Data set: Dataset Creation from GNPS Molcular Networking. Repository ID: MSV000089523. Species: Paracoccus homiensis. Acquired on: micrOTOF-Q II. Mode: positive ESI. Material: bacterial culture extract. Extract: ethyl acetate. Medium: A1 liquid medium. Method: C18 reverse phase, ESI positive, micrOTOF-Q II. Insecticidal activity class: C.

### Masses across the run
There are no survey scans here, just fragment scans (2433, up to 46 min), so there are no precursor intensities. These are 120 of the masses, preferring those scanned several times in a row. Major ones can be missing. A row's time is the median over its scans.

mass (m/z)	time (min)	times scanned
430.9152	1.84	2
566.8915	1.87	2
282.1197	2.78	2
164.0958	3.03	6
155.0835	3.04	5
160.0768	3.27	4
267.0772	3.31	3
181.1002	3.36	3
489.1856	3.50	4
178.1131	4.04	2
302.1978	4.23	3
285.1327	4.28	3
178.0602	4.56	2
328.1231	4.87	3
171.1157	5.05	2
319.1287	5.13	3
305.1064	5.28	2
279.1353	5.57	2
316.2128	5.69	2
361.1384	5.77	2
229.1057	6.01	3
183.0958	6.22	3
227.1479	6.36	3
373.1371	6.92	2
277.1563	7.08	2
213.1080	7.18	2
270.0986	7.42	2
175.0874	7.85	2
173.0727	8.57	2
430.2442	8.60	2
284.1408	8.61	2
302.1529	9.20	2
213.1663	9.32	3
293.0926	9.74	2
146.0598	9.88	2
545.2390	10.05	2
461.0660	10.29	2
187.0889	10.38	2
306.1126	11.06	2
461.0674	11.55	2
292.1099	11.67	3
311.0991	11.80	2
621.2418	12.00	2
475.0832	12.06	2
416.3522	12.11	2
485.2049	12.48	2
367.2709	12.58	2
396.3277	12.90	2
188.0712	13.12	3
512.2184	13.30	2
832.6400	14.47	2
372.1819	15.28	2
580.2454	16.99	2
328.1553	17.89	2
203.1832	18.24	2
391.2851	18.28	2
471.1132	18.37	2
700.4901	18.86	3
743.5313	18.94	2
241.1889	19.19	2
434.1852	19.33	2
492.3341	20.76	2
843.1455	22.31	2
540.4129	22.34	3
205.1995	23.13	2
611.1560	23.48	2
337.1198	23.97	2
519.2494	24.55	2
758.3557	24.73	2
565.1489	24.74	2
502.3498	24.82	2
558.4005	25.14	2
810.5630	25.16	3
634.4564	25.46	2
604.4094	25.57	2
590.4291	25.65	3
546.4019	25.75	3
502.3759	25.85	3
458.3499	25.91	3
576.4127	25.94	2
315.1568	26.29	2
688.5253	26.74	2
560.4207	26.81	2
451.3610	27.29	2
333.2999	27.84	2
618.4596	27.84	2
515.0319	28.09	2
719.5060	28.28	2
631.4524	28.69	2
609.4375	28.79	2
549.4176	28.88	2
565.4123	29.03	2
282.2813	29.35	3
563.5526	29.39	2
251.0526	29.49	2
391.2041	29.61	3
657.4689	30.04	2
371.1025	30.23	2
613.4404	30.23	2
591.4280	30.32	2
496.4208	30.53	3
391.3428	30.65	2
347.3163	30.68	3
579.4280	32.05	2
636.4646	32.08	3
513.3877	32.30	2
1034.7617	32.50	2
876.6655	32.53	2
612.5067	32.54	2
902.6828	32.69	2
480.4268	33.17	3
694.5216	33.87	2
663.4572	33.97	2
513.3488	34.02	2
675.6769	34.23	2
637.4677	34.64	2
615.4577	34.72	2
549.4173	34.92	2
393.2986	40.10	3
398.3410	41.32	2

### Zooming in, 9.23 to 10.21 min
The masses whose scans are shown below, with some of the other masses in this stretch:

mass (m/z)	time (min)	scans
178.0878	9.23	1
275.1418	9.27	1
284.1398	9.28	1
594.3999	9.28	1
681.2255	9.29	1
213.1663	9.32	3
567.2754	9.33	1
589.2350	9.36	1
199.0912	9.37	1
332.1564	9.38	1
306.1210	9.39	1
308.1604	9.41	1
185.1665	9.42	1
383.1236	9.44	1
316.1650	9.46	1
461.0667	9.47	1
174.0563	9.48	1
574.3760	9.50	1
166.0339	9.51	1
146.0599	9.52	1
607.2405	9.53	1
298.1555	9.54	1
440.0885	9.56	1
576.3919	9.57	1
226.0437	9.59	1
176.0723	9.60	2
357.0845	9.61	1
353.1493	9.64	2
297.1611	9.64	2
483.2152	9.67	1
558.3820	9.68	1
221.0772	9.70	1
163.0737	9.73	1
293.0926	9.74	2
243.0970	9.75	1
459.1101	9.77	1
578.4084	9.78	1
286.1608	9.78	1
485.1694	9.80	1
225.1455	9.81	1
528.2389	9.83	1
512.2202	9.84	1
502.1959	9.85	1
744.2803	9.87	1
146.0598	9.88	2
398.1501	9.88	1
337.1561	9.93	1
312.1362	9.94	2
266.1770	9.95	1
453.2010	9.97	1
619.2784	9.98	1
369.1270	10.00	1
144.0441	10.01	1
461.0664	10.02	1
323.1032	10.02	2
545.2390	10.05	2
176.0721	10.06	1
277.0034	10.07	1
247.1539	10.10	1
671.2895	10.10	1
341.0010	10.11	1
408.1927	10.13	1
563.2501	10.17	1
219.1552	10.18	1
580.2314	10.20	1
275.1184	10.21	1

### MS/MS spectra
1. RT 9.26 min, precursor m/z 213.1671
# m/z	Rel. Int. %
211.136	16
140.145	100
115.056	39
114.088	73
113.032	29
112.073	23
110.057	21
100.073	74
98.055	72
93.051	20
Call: No annotation.

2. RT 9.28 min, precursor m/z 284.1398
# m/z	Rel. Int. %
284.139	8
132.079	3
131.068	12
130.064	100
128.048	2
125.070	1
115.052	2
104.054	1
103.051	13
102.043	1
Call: Putatively cyclo(L-Trp-L-Pro) (C16H17N3O2, [M+H]+): c1cccc2c(CC3NC(=O)C4CCCN4C3=O)c[nH]c12 Regioisomers cannot be ruled out by MS2.
Annotated peaks:
- 125.070 C6H9N2O+
- 130.064 C9H8N+ indolylmethyl (quinolinium)
- 284.139 C16H18N3O2+ precursor

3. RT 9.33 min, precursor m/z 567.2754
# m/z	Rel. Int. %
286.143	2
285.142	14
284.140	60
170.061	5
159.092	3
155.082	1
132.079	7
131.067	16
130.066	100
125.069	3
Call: Appears at about the same time as scan 2, and together they fit one molecule, C16H17N3O2, as [M+H]+ there and [2M+H]+ here. So this ion is probably C32H35N6O4+.

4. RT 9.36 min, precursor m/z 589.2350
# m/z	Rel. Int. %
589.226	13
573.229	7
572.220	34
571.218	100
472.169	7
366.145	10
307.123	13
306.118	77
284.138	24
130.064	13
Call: Precursor loses H2O to 571.218. Low-mass fragments fit 130.064 C9H8N+.

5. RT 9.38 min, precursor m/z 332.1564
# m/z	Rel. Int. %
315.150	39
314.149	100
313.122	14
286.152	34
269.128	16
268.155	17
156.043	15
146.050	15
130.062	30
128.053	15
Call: Not annotated.

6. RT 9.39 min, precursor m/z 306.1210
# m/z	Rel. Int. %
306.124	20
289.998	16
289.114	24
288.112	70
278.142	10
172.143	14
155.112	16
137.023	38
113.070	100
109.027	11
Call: Best ion formula, uncertain: C16H17N3NaO2+. This ion alone may not settle the call.

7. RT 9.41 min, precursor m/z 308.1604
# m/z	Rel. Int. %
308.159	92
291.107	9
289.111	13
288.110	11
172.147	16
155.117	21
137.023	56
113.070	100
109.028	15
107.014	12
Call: Formula candidates: C15H22N3O4+ 0.09.

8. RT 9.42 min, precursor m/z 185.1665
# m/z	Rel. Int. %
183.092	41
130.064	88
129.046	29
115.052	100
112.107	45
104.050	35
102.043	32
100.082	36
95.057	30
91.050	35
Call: No confident match or formula.

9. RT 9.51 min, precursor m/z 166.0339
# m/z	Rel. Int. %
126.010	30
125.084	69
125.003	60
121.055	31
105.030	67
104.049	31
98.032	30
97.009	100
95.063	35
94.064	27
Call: Low-mass fragments fit 104.049 C7H6N+.

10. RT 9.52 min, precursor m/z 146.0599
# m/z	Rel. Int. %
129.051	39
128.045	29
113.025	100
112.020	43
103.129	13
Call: Ion formula C9H8NO+; adduct and structure open.

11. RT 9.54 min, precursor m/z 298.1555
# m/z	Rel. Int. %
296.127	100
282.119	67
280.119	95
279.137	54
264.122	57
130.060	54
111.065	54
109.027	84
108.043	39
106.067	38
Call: Best ion formula, uncertain: C17H20N3O2+.

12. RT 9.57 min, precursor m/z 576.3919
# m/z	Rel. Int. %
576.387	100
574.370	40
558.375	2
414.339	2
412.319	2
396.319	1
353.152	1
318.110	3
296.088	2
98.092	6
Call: Ion formula C33H54NO7+; adduct and structure open.

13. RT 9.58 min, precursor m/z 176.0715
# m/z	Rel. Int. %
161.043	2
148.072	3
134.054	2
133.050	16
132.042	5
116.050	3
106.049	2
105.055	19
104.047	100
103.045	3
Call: Best ion formula, uncertain: C10H10NO2+. A better scan would help confirm this. Much of the strong signal is not assigned to this ion.

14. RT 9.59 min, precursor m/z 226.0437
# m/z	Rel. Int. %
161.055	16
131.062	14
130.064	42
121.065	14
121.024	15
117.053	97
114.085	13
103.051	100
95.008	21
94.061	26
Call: Unassigned.

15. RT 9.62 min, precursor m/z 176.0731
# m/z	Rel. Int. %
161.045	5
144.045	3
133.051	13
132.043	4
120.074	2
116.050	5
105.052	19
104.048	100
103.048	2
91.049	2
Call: Likely formula C10H9NO2 ([M+H]+, ion C10H10NO2+). (p = 0.72).
Annotated peaks:
- 104.048 C7H6N+ loss of C3H4O2
- 133.051 C8H7NO+•

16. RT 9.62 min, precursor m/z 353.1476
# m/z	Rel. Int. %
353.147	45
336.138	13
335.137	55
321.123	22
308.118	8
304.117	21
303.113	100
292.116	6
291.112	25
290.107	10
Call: Likely formula C20H20N2O4 ([M+H]+, ion C20H21N2O4+). (p = 0.96).
Annotated peaks:
- 291.112 C18H15N2O2+ loss of C2H6O2
- 303.113 C19H15N2O2+
- 321.123 C19H17N2O3+ loss of CH4O
- 335.137 C20H19N2O3+ loss of H2O
- 353.147 C20H21N2O4+ precursor

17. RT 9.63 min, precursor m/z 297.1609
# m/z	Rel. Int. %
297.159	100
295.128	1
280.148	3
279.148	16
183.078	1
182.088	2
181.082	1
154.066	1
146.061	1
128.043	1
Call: Likely formula C18H20N2O2 ([M+H]+, ion C18H21N2O2+). (p = 0.70).
Annotated peaks:
- 279.148 C18H19N2O+ loss of H2O
- 297.159 C18H21N2O2+ precursor
Possible structures for C18H20N2O2 [M+H]+ (probability):
- CC12CCC(c3c(C(=O)O)nn(-c4ccccc4)c31)C2(C)C, p=15%
- CC1CC(=O)C2=C(C1)N1CCc3ccccc3C1CC2=NO, p=15%
- 8,8-dipyridin-2-yloct-7-enoic acid, O=C(O)CCCCCC=C(c1ccccn1)c1ccccn1, p=4%
- something else, p=66%

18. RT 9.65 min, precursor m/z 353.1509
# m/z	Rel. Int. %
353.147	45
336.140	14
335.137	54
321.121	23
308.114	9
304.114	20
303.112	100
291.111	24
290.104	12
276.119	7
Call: Likely formula C20H20N2O4 ([M+H]+, ion C20H21N2O4+). (p = 0.96).
Annotated peaks:
- 290.104 C18H14N2O2+•
- 291.111 C18H15N2O2+ loss of C2H6O2
- 303.112 C19H15N2O2+
- 321.121 C19H17N2O3+ loss of CH4O
- 335.137 C20H19N2O3+ loss of H2O
- 353.147 C20H21N2O4+ precursor

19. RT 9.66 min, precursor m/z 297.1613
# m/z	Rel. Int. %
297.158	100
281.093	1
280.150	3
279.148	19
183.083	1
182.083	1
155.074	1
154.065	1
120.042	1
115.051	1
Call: Likely formula C18H20N2O2 ([M+H]+, ion C18H21N2O2+). (p = 0.72).
Annotated peaks:
- 154.065 C11H8N+
- 279.148 C18H19N2O+ loss of H2O
- 297.158 C18H21N2O2+ precursor
Possible structures for C18H20N2O2 [M+H]+ (probability):
- CC12CCC(c3c(C(=O)O)nn(-c4ccccc4)c31)C2(C)C, p=15%
- CC1CC(=O)C2=C(C1)N1CCc3ccccc3C1CC2=NO, p=15%
- 8,8-dipyridin-2-yloct-7-enoic acid, O=C(O)CCCCCC=C(c1ccccn1)c1ccccn1, p=4%
- something else, p=66%

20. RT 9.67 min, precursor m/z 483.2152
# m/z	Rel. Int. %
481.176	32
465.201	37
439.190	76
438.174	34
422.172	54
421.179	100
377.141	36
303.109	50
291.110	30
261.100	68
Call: Precursor loses H2O to 465.201.

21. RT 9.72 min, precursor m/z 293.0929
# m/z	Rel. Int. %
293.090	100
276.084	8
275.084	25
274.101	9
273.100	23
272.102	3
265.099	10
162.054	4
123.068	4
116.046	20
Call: Likely formula C17H12N2O3 ([M+H]+, ion C17H13N2O3+).

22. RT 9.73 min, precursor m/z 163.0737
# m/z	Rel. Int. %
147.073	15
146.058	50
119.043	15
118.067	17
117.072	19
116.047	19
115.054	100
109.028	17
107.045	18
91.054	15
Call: Low-mass fragments fit 115.054 C9H7+, 91.054 C7H7+.

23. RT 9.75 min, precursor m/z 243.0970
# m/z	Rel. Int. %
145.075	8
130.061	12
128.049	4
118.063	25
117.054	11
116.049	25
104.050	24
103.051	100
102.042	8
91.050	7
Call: Low-mass fragments fit 104.050 C7H6N+.

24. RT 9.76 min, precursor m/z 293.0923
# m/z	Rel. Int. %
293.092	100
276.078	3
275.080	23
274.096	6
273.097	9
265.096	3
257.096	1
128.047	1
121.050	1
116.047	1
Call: Likely formula C17H12N2O3 ([M+H]+, ion C17H13N2O3+). (p = 0.79).
Annotated peaks:
- 265.096 C16H13N2O2+ loss of CO
- 275.080 C17H11N2O2+ loss of H2O
- 293.092 C17H13N2O3+ precursor
Possible structures for C17H12N2O3 [M+H]+ (probability):
- 3-hydroxy-4-phenyldiazenylnaphthalene-2-carboxylic acid, O=C(O)c1cc2ccccc2c(N=Nc2ccccc2)c1O, p=15%
- something else, p=85%

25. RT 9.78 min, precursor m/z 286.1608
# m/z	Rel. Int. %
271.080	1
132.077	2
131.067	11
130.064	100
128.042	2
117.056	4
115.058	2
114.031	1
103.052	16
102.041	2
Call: Low-mass fragments fit 130.064 C9H8N+. Possible markers: 130.064 (indole methylene). Formula candidates: C21H20N+ 0.87.

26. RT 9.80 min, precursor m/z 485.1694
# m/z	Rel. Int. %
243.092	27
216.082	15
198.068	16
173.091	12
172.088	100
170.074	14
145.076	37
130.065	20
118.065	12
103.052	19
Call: Low-mass fragments fit 130.065 C9H8N+, 118.065 C8H8N+. Possible markers: 130.065 (indole methylene).

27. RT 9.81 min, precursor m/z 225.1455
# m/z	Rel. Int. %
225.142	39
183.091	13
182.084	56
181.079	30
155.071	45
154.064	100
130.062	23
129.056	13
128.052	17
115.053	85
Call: Unknown.

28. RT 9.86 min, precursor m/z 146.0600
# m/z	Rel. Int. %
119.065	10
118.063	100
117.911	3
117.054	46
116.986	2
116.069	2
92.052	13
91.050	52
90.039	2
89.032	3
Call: Best ion formula, uncertain: C9H8NO+. A better scan would help confirm this. Much of the strong signal is not assigned to this ion.

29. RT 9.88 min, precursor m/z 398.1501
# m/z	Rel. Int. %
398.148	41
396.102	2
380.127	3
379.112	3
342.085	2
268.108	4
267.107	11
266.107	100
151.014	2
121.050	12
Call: Likely formula C16H23N5O5S ([M+H]+, ion C16H24N5O5S+). (p = 0.80).
Annotated peaks:
- 266.107 C11H16N5OS+
- 398.148 C16H24N5O5S+ precursor
Possible structures for C16H23N5O5S [M+H]+ (probability):
- 2-Methylthioribosyl-trans-zeatin, CSc1nc(NCC=C(C)CO)c2ncn(C3OC(CO)C(O)C3O)c2n1, p=15%
- CSc1nc(NC(O)C=C(C)C)c2ncn(C3OC(CO)C(O)C3O)c2n1, p=11%
- something else, p=74%

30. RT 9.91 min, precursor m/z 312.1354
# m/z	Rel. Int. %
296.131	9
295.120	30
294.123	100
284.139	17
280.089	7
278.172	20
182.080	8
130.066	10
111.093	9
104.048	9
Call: Likely formula C17H17N3O3 ([M+H]+, ion C17H18N3O3+). (p = 0.87).
Annotated peaks:
- 182.080 C9H12NO3+
- 284.139 C16H18N3O2+ loss of CO
- 294.123 C17H16N3O2+ loss of H2O

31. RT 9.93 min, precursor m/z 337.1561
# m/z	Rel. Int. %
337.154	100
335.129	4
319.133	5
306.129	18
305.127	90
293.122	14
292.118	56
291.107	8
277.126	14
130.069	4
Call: Likely formula C20H20N2O3 ([M+H]+, ion C20H21N2O3+). (p = 0.83).
Annotated peaks:
- 292.118 C18H16N2O2+•
- 305.127 C19H17N2O2+ loss of CH4O
- 337.154 C20H21N2O3+ precursor

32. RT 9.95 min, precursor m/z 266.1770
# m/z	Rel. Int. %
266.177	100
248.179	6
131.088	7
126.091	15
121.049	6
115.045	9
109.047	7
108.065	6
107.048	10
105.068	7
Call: Low-mass fragments fit 126.091 C7H12NO+, 108.065 C3H10NO3+.

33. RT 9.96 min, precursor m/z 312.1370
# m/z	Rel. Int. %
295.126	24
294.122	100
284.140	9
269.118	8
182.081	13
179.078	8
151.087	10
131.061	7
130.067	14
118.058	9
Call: Likely formula C17H17N3O3 ([M+H]+, ion C17H18N3O3+). A better scan would help confirm this. (p = 0.76).
Annotated peaks:
- 182.081 C9H12NO3+
- 294.122 C17H16N3O2+ loss of H2O

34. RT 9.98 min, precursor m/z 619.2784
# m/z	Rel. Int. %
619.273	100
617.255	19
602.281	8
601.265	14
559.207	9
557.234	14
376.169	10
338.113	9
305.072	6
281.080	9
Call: Precursor loses H2O to 601.265. Formula candidates: C33H39N4O8+ 0.11.

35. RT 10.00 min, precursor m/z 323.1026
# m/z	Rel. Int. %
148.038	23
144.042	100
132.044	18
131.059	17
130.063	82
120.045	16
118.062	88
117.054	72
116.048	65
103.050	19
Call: Best ion formula, uncertain: C18H15N2O4+.

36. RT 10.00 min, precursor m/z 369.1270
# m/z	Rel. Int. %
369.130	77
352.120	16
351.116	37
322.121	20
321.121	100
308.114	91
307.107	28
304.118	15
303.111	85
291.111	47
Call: Precursor loses CH4S to 321.121. Formula candidates: C20H21N2O3S+ 0.79. The first would be C20H20N2O3S as [M+H]+. If C20H21N2O3S+: peaks explained: 351.116 C20H19N2O2S+, 321.121 C19H17N2O3+, 307.107 C18H15N2O3+, 303.111 C19H15N2O2+, 291.111 C18H15N2O2+.

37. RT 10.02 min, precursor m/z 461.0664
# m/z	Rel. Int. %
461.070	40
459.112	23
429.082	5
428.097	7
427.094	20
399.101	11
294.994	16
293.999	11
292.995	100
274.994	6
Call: Formula candidates: C17H18FN2O10S+ 0.20.

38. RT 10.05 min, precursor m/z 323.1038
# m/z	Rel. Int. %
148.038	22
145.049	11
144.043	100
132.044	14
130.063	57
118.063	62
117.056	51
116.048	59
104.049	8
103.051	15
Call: Best ion formula, uncertain: C18H15N2O4+.

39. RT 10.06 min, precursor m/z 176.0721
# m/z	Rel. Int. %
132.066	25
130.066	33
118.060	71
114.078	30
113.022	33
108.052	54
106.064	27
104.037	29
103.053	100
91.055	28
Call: Best ion formula, uncertain: C10H10NO2+. A better scan would help confirm this. Much of the strong signal is not assigned to this ion.

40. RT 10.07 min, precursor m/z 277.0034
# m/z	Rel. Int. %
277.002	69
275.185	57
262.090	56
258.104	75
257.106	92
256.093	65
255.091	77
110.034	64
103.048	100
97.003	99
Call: No annotation.

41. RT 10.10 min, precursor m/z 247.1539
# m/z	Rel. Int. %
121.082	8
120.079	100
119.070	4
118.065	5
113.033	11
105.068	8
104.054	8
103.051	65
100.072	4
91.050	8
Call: Low-mass fragments fit 118.065 C8H8N+.

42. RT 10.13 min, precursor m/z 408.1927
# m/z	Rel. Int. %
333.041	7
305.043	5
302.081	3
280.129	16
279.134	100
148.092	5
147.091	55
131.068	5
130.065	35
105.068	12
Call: Low-mass fragments fit 147.091 C9H11N2+, 130.065 C9H8N+. Possible markers: 130.065 (indole methylene).

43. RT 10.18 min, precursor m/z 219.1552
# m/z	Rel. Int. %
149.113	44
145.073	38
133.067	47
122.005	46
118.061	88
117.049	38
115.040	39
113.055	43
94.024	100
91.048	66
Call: Not annotated.

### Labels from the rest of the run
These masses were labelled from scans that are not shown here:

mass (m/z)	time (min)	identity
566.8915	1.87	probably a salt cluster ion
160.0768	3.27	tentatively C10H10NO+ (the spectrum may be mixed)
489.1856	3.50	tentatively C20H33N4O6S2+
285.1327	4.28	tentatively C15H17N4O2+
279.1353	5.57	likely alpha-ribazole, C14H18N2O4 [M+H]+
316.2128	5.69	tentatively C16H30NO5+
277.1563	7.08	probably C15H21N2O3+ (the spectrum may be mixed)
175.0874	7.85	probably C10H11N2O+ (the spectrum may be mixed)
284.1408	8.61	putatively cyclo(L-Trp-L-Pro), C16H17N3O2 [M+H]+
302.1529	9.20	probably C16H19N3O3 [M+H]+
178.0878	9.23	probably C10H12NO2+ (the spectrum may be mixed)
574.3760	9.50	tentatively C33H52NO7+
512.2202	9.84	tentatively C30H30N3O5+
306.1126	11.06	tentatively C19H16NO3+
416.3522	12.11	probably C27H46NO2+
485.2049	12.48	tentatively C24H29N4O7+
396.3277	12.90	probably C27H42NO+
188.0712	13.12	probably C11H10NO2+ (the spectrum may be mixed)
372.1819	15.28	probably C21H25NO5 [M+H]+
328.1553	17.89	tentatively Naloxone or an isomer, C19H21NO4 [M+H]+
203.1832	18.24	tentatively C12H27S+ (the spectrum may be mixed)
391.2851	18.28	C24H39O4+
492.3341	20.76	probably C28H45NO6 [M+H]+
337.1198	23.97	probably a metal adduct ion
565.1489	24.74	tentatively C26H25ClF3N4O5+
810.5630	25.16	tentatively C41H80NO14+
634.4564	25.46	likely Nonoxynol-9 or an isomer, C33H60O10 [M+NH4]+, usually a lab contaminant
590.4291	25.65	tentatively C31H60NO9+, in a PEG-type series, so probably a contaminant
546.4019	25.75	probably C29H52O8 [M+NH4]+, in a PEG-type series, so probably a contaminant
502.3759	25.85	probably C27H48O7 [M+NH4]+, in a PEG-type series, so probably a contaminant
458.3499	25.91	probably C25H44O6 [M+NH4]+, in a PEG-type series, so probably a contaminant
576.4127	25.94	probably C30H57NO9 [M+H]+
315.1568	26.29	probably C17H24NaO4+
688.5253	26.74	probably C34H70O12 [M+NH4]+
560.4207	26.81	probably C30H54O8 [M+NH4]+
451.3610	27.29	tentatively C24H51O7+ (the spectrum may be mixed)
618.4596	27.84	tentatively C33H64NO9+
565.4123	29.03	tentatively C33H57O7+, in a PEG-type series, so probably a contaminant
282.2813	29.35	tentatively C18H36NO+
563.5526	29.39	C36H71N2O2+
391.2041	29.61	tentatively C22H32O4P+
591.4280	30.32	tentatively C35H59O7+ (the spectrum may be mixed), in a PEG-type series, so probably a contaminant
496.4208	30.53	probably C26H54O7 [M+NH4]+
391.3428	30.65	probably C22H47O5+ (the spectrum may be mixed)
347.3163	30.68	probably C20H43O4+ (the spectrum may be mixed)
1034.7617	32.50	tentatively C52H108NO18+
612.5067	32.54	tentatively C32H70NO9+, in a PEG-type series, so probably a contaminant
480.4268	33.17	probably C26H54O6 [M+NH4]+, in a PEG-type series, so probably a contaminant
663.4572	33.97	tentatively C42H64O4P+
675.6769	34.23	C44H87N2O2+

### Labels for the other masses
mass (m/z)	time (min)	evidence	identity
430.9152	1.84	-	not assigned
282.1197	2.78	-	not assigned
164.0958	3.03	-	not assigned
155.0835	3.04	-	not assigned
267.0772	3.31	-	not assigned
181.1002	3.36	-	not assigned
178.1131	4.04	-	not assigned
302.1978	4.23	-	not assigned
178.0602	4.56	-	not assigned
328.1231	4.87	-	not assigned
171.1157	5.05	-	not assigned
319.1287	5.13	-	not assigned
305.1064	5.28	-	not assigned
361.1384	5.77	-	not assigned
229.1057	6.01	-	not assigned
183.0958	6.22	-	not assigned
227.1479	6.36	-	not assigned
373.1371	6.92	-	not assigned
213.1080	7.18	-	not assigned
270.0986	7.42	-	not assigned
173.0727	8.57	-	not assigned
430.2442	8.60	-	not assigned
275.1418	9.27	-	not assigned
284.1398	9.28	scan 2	putatively cyclo(L-Trp-L-Pro), C16H17N3O2 [M+H]+
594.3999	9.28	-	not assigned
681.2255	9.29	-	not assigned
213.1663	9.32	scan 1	not assigned
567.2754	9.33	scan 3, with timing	probably [2M+H]+ of the molecule that gives 284.1398 (putatively cyclo(L-Trp-L-Pro))
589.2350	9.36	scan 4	not assigned
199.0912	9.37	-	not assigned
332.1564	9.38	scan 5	not assigned
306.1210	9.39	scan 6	tentatively C16H17N3NaO2+
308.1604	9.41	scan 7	not assigned
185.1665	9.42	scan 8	not assigned
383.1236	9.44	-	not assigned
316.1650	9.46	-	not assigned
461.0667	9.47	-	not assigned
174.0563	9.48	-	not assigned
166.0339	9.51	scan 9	not assigned
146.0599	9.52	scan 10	probably C9H8NO+
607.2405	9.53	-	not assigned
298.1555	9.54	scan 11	tentatively C17H20N3O2+
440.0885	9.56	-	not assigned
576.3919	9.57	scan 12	probably C33H54NO7+
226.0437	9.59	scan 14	not assigned
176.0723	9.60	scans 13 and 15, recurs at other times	probably C10H9NO2 [M+H]+ (perhaps background, or a peak's tail)
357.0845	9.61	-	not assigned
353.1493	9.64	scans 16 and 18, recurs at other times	probably C20H20N2O4 [M+H]+ (perhaps background, or a peak's tail)
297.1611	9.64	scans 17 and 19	probably C18H20N2O2 [M+H]+
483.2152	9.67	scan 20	not assigned
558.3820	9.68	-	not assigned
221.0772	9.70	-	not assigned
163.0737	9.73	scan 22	not assigned
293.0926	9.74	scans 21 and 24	probably C17H12N2O3 [M+H]+
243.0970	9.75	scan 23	not assigned
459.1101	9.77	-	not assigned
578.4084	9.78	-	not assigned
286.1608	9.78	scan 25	not assigned
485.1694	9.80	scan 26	not assigned
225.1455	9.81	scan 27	not assigned
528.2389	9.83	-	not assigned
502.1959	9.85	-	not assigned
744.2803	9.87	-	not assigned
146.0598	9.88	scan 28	tentatively C9H8NO+ (the spectrum may be mixed)
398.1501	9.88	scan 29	probably C16H23N5O5S [M+H]+
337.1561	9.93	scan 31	probably C20H20N2O3 [M+H]+
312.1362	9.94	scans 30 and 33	probably C17H17N3O3 [M+H]+
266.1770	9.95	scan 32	not assigned
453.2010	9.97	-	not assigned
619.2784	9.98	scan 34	not assigned
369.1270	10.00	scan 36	not assigned
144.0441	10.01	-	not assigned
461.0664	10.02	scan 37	not assigned
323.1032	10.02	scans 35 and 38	tentatively C18H15N2O4+
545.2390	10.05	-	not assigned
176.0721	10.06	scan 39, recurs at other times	tentatively C10H10NO2+ (the spectrum may be mixed) (perhaps background, or a peak's tail)
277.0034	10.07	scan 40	not assigned
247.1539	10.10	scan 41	not assigned
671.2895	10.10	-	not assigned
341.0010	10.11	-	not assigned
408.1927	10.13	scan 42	not assigned
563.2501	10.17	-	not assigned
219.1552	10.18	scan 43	not assigned
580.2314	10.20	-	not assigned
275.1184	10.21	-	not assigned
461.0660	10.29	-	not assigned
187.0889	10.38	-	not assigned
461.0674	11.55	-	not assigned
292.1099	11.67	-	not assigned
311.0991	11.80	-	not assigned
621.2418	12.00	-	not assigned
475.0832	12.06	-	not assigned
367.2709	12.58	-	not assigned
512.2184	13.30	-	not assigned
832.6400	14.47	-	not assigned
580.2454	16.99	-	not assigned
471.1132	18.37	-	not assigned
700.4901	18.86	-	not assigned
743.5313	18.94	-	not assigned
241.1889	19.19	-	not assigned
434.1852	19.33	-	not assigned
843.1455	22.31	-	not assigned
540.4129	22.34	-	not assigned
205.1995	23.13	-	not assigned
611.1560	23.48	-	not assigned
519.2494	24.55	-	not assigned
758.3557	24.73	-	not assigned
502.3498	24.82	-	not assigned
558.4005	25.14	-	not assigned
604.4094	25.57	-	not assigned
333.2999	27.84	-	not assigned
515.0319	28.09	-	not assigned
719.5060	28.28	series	likely a PEG-type polymer or detergent, one of a series with steps of C2H4O
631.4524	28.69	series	likely a PEG-type polymer or detergent, one of a series with steps of C2H4O
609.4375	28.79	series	likely a PEG-type polymer or detergent, one of a series with steps of C2H4O
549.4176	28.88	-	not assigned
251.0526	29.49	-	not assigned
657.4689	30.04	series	likely a PEG-type polymer or detergent, one of a series with steps of C2H4O
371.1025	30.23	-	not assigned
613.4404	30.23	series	likely a PEG-type polymer or detergent, one of a series with steps of C2H4O
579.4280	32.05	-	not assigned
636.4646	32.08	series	likely a PEG-type polymer or detergent, one of a series with steps of C2H4O
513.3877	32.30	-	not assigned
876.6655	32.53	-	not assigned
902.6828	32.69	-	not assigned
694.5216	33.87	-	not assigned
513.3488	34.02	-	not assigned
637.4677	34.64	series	likely a PEG-type polymer or detergent, one of a series with steps of C2H4O
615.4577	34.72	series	likely a PEG-type polymer or detergent, one of a series with steps of C2H4O
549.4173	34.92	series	likely a PEG-type polymer or detergent, one of a series with steps of C2H4O
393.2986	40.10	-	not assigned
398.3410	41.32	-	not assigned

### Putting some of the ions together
- At 9.28 min, 2 masses probably come from one molecule, putatively cyclo(L-Trp-L-Pro) (C16H17N3O2): 284.1398 [M+H]+ and 567.2754 [2M+H]+.